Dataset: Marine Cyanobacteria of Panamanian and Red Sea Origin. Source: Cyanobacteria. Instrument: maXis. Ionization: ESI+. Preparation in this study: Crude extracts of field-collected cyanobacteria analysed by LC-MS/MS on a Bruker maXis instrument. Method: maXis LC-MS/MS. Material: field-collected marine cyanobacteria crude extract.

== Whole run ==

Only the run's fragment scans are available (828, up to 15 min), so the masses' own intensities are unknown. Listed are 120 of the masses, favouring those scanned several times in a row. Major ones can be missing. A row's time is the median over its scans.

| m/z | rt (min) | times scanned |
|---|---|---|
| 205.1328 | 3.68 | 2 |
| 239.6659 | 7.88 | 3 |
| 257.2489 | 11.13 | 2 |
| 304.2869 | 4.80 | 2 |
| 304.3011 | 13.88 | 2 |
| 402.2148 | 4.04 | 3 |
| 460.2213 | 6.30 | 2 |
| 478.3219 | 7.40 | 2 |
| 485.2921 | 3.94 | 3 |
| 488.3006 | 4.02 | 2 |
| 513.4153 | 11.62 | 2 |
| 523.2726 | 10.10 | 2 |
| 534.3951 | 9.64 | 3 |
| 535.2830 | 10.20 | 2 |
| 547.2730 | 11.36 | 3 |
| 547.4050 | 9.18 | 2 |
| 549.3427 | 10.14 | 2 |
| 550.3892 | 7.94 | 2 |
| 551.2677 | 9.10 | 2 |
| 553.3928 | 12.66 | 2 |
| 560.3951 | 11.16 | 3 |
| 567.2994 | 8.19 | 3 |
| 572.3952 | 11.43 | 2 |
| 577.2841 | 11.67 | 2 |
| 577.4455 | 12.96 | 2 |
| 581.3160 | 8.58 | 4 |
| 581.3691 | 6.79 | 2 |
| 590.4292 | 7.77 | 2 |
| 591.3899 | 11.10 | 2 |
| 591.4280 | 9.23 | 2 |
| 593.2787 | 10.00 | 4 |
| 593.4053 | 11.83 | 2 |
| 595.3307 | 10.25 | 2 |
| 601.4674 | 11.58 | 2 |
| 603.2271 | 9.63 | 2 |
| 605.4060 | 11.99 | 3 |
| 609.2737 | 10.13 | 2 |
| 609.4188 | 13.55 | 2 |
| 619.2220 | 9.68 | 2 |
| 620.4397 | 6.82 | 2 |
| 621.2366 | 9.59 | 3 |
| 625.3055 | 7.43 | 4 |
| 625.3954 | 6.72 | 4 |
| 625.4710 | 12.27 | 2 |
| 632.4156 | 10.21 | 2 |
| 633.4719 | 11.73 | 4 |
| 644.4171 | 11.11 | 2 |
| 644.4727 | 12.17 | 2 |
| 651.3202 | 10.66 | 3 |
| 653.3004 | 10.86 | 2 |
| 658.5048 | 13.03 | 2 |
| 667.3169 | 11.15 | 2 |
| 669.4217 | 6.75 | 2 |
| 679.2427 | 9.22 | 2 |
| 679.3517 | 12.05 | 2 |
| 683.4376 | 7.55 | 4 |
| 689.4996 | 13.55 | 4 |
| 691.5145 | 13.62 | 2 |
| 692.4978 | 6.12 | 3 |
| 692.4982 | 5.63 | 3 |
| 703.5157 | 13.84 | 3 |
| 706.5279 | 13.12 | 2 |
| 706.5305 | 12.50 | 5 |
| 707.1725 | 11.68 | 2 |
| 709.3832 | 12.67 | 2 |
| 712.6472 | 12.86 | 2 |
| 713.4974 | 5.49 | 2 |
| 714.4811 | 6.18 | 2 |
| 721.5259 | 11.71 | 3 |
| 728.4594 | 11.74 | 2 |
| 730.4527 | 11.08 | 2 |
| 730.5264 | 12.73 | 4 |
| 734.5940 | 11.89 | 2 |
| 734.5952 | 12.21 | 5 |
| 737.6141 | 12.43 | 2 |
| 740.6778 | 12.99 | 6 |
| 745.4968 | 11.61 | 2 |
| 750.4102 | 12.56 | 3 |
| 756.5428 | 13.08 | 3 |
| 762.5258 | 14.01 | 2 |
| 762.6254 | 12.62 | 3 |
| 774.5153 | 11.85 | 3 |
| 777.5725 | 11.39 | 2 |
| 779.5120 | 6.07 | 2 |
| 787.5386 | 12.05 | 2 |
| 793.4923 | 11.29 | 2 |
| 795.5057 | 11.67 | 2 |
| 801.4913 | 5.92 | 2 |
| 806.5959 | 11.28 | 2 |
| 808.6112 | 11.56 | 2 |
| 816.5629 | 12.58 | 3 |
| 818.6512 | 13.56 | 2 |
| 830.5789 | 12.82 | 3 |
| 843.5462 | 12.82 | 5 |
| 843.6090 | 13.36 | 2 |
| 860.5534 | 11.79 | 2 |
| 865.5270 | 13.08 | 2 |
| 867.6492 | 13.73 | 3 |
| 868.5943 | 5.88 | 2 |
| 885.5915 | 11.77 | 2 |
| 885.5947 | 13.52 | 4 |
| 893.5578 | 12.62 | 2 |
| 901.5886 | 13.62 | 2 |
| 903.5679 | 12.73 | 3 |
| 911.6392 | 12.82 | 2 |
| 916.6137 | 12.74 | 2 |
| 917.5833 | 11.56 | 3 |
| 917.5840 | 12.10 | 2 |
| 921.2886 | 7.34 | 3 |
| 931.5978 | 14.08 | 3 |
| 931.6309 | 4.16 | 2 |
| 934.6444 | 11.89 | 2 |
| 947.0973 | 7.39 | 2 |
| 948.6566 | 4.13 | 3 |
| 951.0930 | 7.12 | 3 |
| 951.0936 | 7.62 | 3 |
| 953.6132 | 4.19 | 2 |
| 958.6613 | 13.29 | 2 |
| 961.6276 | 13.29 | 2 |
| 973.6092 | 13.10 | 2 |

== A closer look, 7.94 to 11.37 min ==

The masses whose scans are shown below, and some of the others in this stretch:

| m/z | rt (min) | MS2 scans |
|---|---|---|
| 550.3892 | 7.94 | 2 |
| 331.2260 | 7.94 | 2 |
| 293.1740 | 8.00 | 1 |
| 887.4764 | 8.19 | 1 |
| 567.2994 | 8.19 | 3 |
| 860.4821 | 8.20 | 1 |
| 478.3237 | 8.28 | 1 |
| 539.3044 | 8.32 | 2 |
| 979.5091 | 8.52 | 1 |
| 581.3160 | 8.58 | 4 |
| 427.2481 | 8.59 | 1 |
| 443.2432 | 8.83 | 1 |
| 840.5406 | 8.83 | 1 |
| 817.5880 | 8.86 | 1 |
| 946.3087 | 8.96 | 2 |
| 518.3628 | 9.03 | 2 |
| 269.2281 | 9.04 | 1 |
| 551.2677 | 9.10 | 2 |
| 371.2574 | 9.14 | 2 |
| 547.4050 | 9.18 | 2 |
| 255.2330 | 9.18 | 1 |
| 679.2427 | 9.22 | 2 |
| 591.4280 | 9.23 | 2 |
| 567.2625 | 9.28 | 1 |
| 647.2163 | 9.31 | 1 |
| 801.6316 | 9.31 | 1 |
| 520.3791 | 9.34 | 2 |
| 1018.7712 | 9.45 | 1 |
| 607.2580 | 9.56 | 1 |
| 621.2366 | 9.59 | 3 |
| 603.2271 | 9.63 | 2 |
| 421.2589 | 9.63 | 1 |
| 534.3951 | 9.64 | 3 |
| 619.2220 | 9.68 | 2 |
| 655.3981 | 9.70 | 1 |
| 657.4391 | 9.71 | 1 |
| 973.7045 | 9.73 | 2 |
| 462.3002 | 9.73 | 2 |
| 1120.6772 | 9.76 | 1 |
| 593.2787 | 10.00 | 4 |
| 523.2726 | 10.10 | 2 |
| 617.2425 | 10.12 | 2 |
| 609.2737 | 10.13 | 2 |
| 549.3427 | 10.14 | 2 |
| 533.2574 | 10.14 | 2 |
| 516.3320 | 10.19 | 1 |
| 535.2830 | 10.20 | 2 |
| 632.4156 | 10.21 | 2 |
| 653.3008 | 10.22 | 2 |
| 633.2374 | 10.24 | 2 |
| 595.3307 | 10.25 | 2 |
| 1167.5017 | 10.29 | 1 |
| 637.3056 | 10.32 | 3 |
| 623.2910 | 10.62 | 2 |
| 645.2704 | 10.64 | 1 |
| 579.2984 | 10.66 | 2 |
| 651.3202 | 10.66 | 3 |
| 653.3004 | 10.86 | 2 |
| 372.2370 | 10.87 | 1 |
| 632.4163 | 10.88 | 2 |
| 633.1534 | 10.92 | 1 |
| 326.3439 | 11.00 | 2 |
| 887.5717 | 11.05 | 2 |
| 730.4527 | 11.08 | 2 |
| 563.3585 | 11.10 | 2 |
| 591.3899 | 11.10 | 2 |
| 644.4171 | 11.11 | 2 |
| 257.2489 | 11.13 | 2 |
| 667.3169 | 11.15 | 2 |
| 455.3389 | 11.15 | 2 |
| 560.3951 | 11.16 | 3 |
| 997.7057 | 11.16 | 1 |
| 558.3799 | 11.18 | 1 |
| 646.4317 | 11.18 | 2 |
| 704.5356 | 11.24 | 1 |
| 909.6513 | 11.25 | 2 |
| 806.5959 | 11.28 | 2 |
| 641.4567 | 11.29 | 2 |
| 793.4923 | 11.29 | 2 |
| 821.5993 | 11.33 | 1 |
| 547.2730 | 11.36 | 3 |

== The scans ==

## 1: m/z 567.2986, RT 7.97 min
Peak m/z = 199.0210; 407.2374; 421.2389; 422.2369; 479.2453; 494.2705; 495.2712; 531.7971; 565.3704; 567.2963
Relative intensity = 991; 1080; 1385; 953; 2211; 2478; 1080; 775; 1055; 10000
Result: C34H39N4O4+; most likely C34H38N4O4 as [M+H]+. No structure assigned. Class: Tetrapyrroles and derivatives. A better scan would help confirm this.
Peak formulas, by exact mass: 421.2389 C28H29N4+; 479.2453 C30H31N4O2+ (loss of C4H8O2); 494.2705 C33H36NO3+ (loss of CH3N3O); 567.2963 C34H39N4O4+ precursor

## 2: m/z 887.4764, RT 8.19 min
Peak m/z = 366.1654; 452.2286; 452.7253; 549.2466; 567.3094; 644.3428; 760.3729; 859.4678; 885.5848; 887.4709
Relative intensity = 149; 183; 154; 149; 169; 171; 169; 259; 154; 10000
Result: Best ion formula, uncertain: C46H68N6NaO8S+. Another ion of the same compound would help confirm this.

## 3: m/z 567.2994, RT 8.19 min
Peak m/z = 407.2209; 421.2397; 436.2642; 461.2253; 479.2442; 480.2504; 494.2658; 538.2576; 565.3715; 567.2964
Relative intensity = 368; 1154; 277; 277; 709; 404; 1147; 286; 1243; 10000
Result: C34H39N4O4+; most likely C34H38N4O4 as [M+H]+. No structure assigned. Class: Tetrapyrroles and derivatives. A better scan would help confirm this.
Peak formulas, by exact mass: 421.2397 C28H29N4+; 461.2253 C31H29N2O2+; 479.2442 C30H31N4O2+ (loss of C4H8O2); 480.2504 C32H34NO3+ (loss of C2H5N3O); 494.2658 C33H36NO3+ (loss of CH3N3O); 567.2964 C34H39N4O4+ precursor

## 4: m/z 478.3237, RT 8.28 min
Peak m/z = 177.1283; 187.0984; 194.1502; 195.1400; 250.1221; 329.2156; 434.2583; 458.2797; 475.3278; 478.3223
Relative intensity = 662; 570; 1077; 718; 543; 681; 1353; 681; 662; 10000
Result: Best ion formula, uncertain: C33H40N3+. A better scan would help confirm this.

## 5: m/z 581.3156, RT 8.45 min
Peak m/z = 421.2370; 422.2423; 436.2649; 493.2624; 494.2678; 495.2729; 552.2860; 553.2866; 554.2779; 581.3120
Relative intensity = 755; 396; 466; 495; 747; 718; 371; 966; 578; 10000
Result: C35H41N4O4+; most likely C35H40N4O4 as [M+H]+. No structure assigned.
Peak formulas, by exact mass: 422.2423 C25H32N3O3+; 436.2649 C31H34NO+; 493.2624 C31H33N4O2+ (loss of C4H8O2); 494.2678 C33H36NO3+ (loss of C2H5N3O); 495.2729 C31H35N4O2+ (loss of C4H6O2); 552.2860 C34H38N3O4+ (loss of CH3N); 553.2866 C33H37N4O4+ (loss of C2H4); 581.3120 C35H41N4O4+ precursor

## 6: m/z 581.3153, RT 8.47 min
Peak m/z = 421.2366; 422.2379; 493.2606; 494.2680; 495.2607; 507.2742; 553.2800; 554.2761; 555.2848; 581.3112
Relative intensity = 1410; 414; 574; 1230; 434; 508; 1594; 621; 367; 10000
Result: C35H41N4O4+; most likely C35H40N4O4 as [M+H]+. No structure assigned.
Peak formulas, by exact mass: 493.2606 C31H33N4O2+ (loss of C4H8O2); 494.2680 C33H36NO3+ (loss of C2H5N3O); 495.2607 C32H35N2O3+ (loss of C3H6N2O); 507.2742 C32H35N4O2+ (loss of C3H6O2); 553.2800 C33H37N4O4+ (loss of C2H4); 581.3112 C35H41N4O4+ precursor

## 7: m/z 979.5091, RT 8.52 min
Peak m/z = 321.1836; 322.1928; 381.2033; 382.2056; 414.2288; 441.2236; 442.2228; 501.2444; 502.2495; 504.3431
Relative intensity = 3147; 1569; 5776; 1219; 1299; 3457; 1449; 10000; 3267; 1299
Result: The ion is C52H76NaO16+. Class: Prenol lipids.

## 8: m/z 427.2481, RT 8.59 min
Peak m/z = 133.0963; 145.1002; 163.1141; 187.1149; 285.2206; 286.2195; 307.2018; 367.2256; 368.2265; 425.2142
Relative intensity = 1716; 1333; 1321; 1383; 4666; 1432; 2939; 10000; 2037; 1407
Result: Best ion formula, uncertain: C24H36NaO5+. A better scan would help confirm this.
Peak formulas, by exact mass: 307.2018 C20H28NaO+; 367.2256 C22H32NaO3+ (loss of C2H4O2)

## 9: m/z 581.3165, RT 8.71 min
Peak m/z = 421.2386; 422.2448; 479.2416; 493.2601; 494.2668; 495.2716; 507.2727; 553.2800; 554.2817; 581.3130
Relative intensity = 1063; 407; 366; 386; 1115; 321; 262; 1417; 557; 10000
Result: C35H41N4O4+; most likely C35H40N4O4 as [M+H]+. No structure assigned.
Peak formulas, by exact mass: 479.2416 C30H31N4O2+; 493.2601 C31H33N4O2+ (loss of C4H8O2); 494.2668 C33H36NO3+ (loss of C2H5N3O); 507.2727 C32H35N4O2+ (loss of C3H6O2); 553.2800 C33H37N4O4+ (loss of C2H4); 581.3130 C35H41N4O4+ precursor

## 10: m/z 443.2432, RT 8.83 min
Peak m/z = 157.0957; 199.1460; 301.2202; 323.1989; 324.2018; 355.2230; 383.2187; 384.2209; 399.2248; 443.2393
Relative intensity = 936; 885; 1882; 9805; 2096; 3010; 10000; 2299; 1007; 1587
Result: C24H36NaO6+; most likely C24H36O6 as [M+Na]+. No structure assigned.
Peak formulas, by exact mass: 383.2187 C22H32NaO4+ (loss of C2H4O2); 443.2393 C24H36NaO6+ precursor

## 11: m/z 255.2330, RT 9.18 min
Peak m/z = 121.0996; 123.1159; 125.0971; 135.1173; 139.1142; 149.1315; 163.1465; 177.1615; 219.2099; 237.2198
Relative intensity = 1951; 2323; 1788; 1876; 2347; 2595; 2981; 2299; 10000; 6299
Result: The ion is C16H31O2+.
Peak formulas, by exact mass: 121.0996 C9H13+; 123.1159 C9H15+; 125.0971 C8H13O+; 135.1173 C10H15+; 219.2099 C16H27+ (loss of 2 H2O); 237.2198 C16H29O+ (loss of H2O)

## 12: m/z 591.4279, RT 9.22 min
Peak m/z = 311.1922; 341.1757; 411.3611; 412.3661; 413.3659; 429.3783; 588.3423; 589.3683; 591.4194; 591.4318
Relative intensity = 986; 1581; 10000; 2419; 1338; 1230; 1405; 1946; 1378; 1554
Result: Tentatively CCC(CCC(C)C1CCC2C3C(=O)C=C4CC(OC5OC(CO)C(O)C(O)C5O)CCC4(C)C3CCC12C)C(C)C or a related isomer (C35H58O7, [M+H]+). Class: Steroids and steroid derivatives. A better scan would help confirm this.
Peak formulas, by exact mass: 411.3611 C29H47O+; 591.4194 C35H59O7+ precursor; 591.4318 C35H59O7+ precursor

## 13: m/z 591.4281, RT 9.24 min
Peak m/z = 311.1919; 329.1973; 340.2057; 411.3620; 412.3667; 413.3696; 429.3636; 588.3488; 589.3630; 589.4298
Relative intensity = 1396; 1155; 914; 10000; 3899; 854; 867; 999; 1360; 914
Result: Tentatively CCC(CCC(C)C1CCC2C3C(=O)C=C4CC(OC5OC(CO)C(O)C(O)C5O)CCC4(C)C3CCC12C)C(C)C or a related isomer (C35H58O7, [M+H]+). Class: Steroids and steroid derivatives. A better scan would help confirm this.
Peak formulas, by exact mass: 329.1973 C17H29O6+; 411.3620 C29H47O+

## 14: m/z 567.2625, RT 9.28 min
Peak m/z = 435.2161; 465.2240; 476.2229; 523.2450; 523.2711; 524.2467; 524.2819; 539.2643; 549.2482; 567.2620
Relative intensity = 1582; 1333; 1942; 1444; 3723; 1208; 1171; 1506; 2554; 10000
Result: C33H35N4O5+; most likely C33H34N4O5 as [M+H]+. No structure assigned. Class: Tetrapyrroles and derivatives. A better scan would help confirm this.
Peak formulas, by exact mass: 465.2240 C29H29N4O2+; 523.2711 C32H35N4O3+ (loss of CO2); 539.2643 C32H35N4O4+ (loss of CO); 549.2482 C33H33N4O4+ (loss of H2O); 567.2620 C33H35N4O5+ precursor

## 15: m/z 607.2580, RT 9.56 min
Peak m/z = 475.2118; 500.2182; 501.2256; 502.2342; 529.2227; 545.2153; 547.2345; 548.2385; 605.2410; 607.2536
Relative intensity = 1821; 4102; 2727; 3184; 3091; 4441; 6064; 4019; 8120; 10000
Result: Best ion formula, uncertain: C32H40NaO10+.

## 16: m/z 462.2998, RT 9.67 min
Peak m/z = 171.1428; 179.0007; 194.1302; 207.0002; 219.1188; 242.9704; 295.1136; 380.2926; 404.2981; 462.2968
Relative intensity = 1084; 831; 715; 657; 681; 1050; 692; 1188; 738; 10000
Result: Best ion formula, uncertain: C28H41NNaO3+. Another ion of the same compound would help confirm this.

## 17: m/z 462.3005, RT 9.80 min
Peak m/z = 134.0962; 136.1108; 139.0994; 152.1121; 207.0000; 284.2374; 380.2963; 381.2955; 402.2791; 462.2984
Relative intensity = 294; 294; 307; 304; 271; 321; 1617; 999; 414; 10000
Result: Best ion formula, uncertain: C28H41NNaO3+. Another ion of the same compound would help confirm this.
Peak formulas, by exact mass: 134.0962 C9H12N+; 462.2984 C28H41NNaO3+ precursor

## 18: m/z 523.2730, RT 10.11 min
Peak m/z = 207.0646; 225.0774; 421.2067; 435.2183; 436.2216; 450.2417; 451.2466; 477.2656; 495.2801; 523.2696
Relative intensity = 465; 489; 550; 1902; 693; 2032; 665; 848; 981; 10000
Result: C32H35N4O3+; most likely C32H34N4O3 as [M+H]+. No structure assigned. Class: Tetrapyrroles and derivatives.
Peak formulas, by exact mass: 225.0774 C12H9N4O+; 421.2067 C27H25N4O+; 435.2183 C28H27N4O+ (loss of C4H8O2); 450.2417 C31H32NO2+ (loss of CH3N3O); 477.2656 C31H33N4O+ (loss of CH2O2); 495.2801 C31H35N4O2+ (loss of CO); 523.2696 C32H35N4O3+ precursor

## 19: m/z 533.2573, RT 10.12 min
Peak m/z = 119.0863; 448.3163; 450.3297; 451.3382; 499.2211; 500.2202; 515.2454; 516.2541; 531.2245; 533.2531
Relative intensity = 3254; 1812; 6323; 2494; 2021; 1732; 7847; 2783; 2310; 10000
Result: Best ion formula, uncertain: C33H33N4O3+. A better scan would help confirm this.
Peak formulas, by exact mass: 119.0863 C9H11+; 515.2454 C33H31N4O2+ (loss of H2O); 533.2531 C33H33N4O3+ precursor

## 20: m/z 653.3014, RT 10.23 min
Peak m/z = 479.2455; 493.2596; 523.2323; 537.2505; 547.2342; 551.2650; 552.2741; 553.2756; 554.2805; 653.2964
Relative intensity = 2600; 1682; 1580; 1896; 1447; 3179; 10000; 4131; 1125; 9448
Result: C37H41N4O7+; most likely C37H40N4O7 as [M+H]+. No structure assigned. Class: Tetrapyrroles and derivatives.
Peak formulas, by exact mass: 537.2505 C32H33N4O4+; 547.2342 C33H31N4O4+; 551.2650 C33H35N4O4+; 653.2964 C37H41N4O7+ precursor

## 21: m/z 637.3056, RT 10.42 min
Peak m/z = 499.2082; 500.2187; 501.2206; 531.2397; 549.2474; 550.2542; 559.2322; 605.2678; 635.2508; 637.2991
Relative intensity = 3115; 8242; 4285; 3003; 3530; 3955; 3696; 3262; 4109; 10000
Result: [M+H]+ of C37H40N4O6; best candidate, uncertain: C=Cc1c2[nH]c(c1C)C=C1NC(=C3c4[nH]c(c(C)c4C(=O)C3C(=O)OC)C=c3[nH]c(c(C=O)c3CC)=C2)C(CCC(=O)OCC)C1C.
Structure candidates for C37H40N4O6 [M+H]+, most likely first: C=Cc1c2[nH]c(c1C)C=C1NC(=C3c4[nH]c(c(C)c4C(=O)C3C(=O)OC)C=c3[nH]c(c(C=O)c3CC)=C2)C(CCC(=O)OCC)C1C (0.68); something else (0.32)
Peak formulas, by exact mass: 499.2082 C31H31O6+; 501.2206 C33H29N2O3+; 531.2397 C33H31N4O3+; 549.2474 C33H33N4O4+ (loss of C4H8O2); 559.2322 C34H31N4O4+; 637.2991 C37H41N4O6+ precursor

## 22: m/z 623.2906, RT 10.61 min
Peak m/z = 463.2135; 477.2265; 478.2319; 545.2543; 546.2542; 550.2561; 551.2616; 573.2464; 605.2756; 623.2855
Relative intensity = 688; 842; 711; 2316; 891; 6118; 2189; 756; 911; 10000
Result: C36H39N4O6+; most likely C36H38N4O6 as [M+H]+. No structure assigned. Class: Tetrapyrroles and derivatives.
Peak formulas, by exact mass: 545.2543 C34H33N4O3+ (loss of C2H6O3); 550.2561 C35H36NO5+ (loss of CH3N3O); 573.2464 C35H33N4O4+; 605.2756 C36H37N4O5+ (loss of H2O); 623.2855 C36H39N4O6+ precursor

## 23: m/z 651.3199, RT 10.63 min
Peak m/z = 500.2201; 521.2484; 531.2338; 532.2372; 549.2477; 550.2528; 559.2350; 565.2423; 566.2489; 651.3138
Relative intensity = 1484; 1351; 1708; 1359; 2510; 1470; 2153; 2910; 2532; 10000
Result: C38H43N4O6+; most likely C38H42N4O6 as [M+H]+. No structure assigned. A better scan would help confirm this.
Peak formulas, by exact mass: 521.2484 C33H33N2O4+; 532.2372 C37H30N3O+; 549.2477 C33H33N4O4+; 651.3138 C38H43N4O6+ precursor

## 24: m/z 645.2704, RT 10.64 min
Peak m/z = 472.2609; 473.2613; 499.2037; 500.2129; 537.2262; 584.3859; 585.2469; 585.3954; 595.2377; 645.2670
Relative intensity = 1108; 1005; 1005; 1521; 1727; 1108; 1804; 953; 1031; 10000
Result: Comes out with scan 22, and the two masses fit one molecule, C36H38N4O6, as [M+H]+ there and [M+Na]+ here. The ion is then C36H38N4NaO6+.
Peak formulas, by exact mass: 585.2469 C34H34N4NaO4+ (loss of C2H4O2); 645.2670 C36H38N4NaO6+ precursor

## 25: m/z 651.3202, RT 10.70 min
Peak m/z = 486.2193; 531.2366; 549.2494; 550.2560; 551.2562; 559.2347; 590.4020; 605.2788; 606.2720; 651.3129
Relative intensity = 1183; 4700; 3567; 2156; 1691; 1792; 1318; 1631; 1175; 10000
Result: C38H43N4O6+; most likely C38H42N4O6 as [M+H]+. No structure assigned. A better scan would help confirm this.
Peak formulas, by exact mass: 531.2366 C33H31N4O3+; 549.2494 C33H33N4O4+; 550.2560 C35H36NO5+; 551.2562 C34H35N2O5+; 605.2788 C36H37N4O5+ (loss of C2H6O); 651.3129 C38H43N4O6+ precursor

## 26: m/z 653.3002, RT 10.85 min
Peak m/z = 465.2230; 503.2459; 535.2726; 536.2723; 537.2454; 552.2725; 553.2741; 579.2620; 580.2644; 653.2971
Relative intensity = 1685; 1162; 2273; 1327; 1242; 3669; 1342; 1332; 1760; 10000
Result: C37H41N4O7+; most likely C37H40N4O7 as [M+H]+. No structure assigned. A better scan would help confirm this.
Peak formulas, by exact mass: 537.2454 C32H33N4O4+; 579.2620 C34H35N4O5+ (loss of C3H6O2); 580.2644 C36H38NO6+ (loss of CH3N3O); 653.2971 C37H41N4O7+ precursor

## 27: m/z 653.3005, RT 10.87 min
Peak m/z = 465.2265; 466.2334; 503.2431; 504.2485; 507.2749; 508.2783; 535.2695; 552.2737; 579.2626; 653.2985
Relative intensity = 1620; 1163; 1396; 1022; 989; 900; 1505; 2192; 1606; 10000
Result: C37H41N4O7+; most likely C37H40N4O7 as [M+H]+. No structure assigned. Class: Tetrapyrroles and derivatives.
Peak formulas, by exact mass: 579.2626 C34H35N4O5+ (loss of C3H6O2); 653.2985 C37H41N4O7+ precursor

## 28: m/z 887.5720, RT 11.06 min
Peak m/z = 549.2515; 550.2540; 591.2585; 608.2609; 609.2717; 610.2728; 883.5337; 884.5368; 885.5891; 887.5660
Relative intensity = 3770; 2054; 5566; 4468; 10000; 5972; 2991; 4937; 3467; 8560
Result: Best ion formula, uncertain: C55H75N4O6+.
Structure candidates for C55H74N4O6 [M+H]+, most likely first: Bacteriochlorophyll B, CC=C1c2cc3[nH]c4c(c3C)C(=O)C(C(=O)OC)c4c3nc(cc4[nH]c(cc(n2)C1C)c(C(C)=O)c4C)C(C)C3CCC(=O)OCC=C(C)CCCC(C)CCCC(C)CCCC(C)C (0.19); C=Cc1c2[nH]c(c1C)C=C1NC(=C3c4[nH]c(c(C)c4C(=O)C3C(=O)OC)C=c3[nH]c(c(C=O)c3CC)=C2)C(CCC(=O)OCC=C(C)CCCC(C)CCCC(C)CCCC(C)C)C1C (0.05); something else (0.76)
Peak formulas, by exact mass: 549.2515 C33H33N4O4+; 550.2540 C35H36NO5+; 591.2585 C35H35N4O5+; 609.2717 C35H37N4O6+; 887.5660 C55H75N4O6+ precursor

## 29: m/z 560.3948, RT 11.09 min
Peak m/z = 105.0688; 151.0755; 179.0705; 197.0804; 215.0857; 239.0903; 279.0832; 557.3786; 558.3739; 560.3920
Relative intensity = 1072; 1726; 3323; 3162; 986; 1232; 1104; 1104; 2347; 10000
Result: Best ion formula, uncertain: C31H55NNaO6+.
Peak formulas, by exact mass: 151.0755 C9H11O2+; 179.0705 C10H11O3+; 560.3920 C31H55NNaO6+ precursor

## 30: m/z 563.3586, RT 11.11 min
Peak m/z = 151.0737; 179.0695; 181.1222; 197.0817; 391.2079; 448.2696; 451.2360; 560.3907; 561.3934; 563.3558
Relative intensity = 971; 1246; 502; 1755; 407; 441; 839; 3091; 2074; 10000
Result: Best ion formula, uncertain: C30H52NaO8+.

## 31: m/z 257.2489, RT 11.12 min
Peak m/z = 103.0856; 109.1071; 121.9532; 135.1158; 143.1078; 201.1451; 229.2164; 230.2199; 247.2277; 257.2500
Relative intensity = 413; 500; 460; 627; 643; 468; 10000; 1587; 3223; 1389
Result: Tentatively Ethyl myristate, CCCCCCCCCCCCCC(=O)OCC or a related isomer (C16H32O2, [M+H]+). Class: Fatty Acyls.
Peak formulas, by exact mass: 135.1158 C10H15+; 143.1078 C8H15O2+; 229.2164 C14H29O2+ (loss of C2H4); 257.2500 C16H33O2+ precursor

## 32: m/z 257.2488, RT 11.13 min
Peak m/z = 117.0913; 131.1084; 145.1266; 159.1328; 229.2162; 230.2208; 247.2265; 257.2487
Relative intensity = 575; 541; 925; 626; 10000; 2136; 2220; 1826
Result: Tentatively Ethyl myristate, CCCCCCCCCCCCCC(=O)OCC or a related isomer (C16H32O2, [M+H]+). Class: Fatty Acyls.
Peak formulas, by exact mass: 117.0913 C6H13O2+; 131.1084 C7H15O2+; 229.2162 C14H29O2+ (loss of C2H4); 257.2487 C16H33O2+ precursor

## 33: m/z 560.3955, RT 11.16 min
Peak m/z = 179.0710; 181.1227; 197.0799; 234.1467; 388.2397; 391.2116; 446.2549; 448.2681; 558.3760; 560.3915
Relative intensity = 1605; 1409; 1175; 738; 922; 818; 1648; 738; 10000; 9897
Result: Best ion formula, uncertain: C31H55NNaO6+. A better scan would help confirm this.

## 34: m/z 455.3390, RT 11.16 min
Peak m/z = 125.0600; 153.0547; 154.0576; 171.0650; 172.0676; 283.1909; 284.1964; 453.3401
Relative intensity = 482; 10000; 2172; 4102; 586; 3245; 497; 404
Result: Best ion formula, uncertain: C26H47O6+. Another ion of the same compound would help confirm this.
Peak formulas, by exact mass: 125.0600 C7H9O2+; 153.0547 C8H9O3+; 171.0650 C8H11O4+; 283.1909 C16H27O4+

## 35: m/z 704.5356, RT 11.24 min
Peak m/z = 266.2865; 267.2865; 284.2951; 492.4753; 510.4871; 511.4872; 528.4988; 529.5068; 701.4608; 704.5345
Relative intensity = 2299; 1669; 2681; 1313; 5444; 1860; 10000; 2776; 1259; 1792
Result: Likely Alpha-Galactouronosylceramide II, CCCCCCCCCCCCCCCC(O)C(COC1OC(C(=O)O)C(O)C(O)C1O)NC(=O)C(O)CCCCCCCCCCCC or a close isomer (C38H73NO10, [M+H]+).
Peak formulas, by exact mass: 266.2865 C18H36N+; 284.2951 C18H38NO+; 492.4753 C32H62NO2+; 510.4871 C32H64NO3+; 511.4872 C36H63O+; 528.4988 C32H66NO4+; 704.5345 C38H74NO10+ precursor

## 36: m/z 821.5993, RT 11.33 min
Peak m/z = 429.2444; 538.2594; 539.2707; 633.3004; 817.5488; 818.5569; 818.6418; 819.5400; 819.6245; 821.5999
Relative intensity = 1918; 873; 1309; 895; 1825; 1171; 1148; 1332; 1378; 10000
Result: Best ion formula, uncertain: C46H87NaO8P+. Another ion of the same compound would help confirm this.

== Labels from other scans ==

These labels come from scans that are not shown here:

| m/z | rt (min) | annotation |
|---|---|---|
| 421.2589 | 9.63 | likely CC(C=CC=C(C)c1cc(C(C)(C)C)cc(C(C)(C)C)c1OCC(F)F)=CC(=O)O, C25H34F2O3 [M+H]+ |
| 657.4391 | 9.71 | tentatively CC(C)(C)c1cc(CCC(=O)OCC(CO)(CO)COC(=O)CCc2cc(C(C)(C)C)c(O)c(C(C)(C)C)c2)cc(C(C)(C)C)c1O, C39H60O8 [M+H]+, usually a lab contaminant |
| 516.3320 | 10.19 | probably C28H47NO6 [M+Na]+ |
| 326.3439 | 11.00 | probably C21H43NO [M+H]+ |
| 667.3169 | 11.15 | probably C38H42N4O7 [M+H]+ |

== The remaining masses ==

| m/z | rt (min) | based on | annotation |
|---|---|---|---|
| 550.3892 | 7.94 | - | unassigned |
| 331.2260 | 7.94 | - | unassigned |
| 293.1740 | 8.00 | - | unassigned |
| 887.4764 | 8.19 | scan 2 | tentatively C46H68N6NaO8S+ |
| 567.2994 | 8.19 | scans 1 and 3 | probably C34H38N4O4 [M+H]+ |
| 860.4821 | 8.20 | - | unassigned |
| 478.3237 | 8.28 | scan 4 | tentatively C33H40N3+ |
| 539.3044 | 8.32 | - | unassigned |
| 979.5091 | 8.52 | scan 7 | C52H76NaO16+ |
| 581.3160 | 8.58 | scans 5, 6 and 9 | probably C35H40N4O4 [M+H]+ |
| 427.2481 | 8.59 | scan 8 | tentatively C24H36NaO5+ |
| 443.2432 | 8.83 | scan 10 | probably C24H36O6 [M+Na]+ |
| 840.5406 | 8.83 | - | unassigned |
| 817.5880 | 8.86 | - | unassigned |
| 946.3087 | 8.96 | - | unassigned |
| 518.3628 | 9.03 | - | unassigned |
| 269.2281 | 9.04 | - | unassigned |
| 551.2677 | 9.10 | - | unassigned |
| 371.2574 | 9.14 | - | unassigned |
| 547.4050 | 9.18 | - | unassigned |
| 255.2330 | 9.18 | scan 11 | C16H31O2+ |
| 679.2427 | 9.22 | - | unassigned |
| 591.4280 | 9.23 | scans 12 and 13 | tentatively CCC(CCC(C)C1CCC2C3C(=O)C=C4CC(OC5OC(CO)C(O)C(O)C5O)CCC4(C)C3CCC12C)C(C)C or an isomer, C35H58O7 [M+H]+ |
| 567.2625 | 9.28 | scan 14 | probably C33H34N4O5 [M+H]+ |
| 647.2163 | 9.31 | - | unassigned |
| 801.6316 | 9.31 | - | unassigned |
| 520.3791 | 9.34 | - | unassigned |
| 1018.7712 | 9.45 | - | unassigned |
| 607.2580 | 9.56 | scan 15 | tentatively C32H40NaO10+ |
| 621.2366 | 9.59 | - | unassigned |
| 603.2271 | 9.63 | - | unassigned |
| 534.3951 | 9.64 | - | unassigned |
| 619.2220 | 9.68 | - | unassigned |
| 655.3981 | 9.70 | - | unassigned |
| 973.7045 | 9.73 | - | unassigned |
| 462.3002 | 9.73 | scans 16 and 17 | tentatively C28H41NNaO3+ |
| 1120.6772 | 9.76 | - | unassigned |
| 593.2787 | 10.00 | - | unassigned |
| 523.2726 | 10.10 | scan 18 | probably C32H34N4O3 [M+H]+ |
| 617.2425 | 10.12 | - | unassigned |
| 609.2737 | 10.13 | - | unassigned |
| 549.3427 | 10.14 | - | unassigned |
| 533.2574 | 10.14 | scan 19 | tentatively C33H33N4O3+ |
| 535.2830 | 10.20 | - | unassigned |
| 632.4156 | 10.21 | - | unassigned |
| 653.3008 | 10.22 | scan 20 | probably C37H40N4O7 [M+H]+ |
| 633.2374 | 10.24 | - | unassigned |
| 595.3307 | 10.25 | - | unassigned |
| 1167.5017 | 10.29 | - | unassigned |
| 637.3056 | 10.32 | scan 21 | tentatively C=Cc1c2[nH]c(c1C)C=C1NC(=C3c4[nH]c(c(C)c4C(=O)C3C(=O)OC)C=c3[nH]c(c(C=O)c3CC)=C2)C(CCC(=O)OCC)C1C, C37H40N4O6 [M+H]+ |
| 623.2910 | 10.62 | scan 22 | probably C36H38N4O6 [M+H]+ |
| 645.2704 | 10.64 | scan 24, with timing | probably [M+Na]+ of the molecule that gives 623.2910 (C36H38N4O6) |
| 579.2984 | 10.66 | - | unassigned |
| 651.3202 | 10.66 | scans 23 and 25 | probably C38H42N4O6 [M+H]+ |
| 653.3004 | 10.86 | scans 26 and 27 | probably C37H40N4O7 [M+H]+ |
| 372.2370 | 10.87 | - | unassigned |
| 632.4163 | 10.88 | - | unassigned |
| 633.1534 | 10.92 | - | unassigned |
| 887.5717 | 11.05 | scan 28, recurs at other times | tentatively C55H75N4O6+ (perhaps background, or a peak's tail) |
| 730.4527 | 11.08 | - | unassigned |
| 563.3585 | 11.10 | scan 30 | tentatively C30H52NaO8+ |
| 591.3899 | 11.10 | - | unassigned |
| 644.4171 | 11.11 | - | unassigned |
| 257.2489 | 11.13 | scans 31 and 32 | tentatively Ethyl myristate or an isomer, C16H32O2 [M+H]+ |
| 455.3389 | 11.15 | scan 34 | tentatively C26H47O6+ |
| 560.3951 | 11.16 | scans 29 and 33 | tentatively C31H55NNaO6+ |
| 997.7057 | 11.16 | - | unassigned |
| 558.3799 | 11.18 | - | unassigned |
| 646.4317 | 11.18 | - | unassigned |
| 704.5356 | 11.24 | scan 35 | likely Alpha-Galactouronosylceramide II or an isomer, C38H73NO10 [M+H]+ |
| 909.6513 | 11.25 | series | probably a PEG-type polymer or detergent, in a series 44.026 Da apart in neutral mass |
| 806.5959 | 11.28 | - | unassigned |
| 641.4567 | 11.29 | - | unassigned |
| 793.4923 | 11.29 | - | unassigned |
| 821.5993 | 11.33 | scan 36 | tentatively C46H87NaO8P+, in a PEG-type series, so probably a contaminant |
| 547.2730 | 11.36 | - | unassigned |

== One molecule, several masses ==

- At 10.62 min, 2 masses probably come from one molecule, C36H38N4O6: 623.2910 [M+H]+ and 645.2704 [M+Na]+.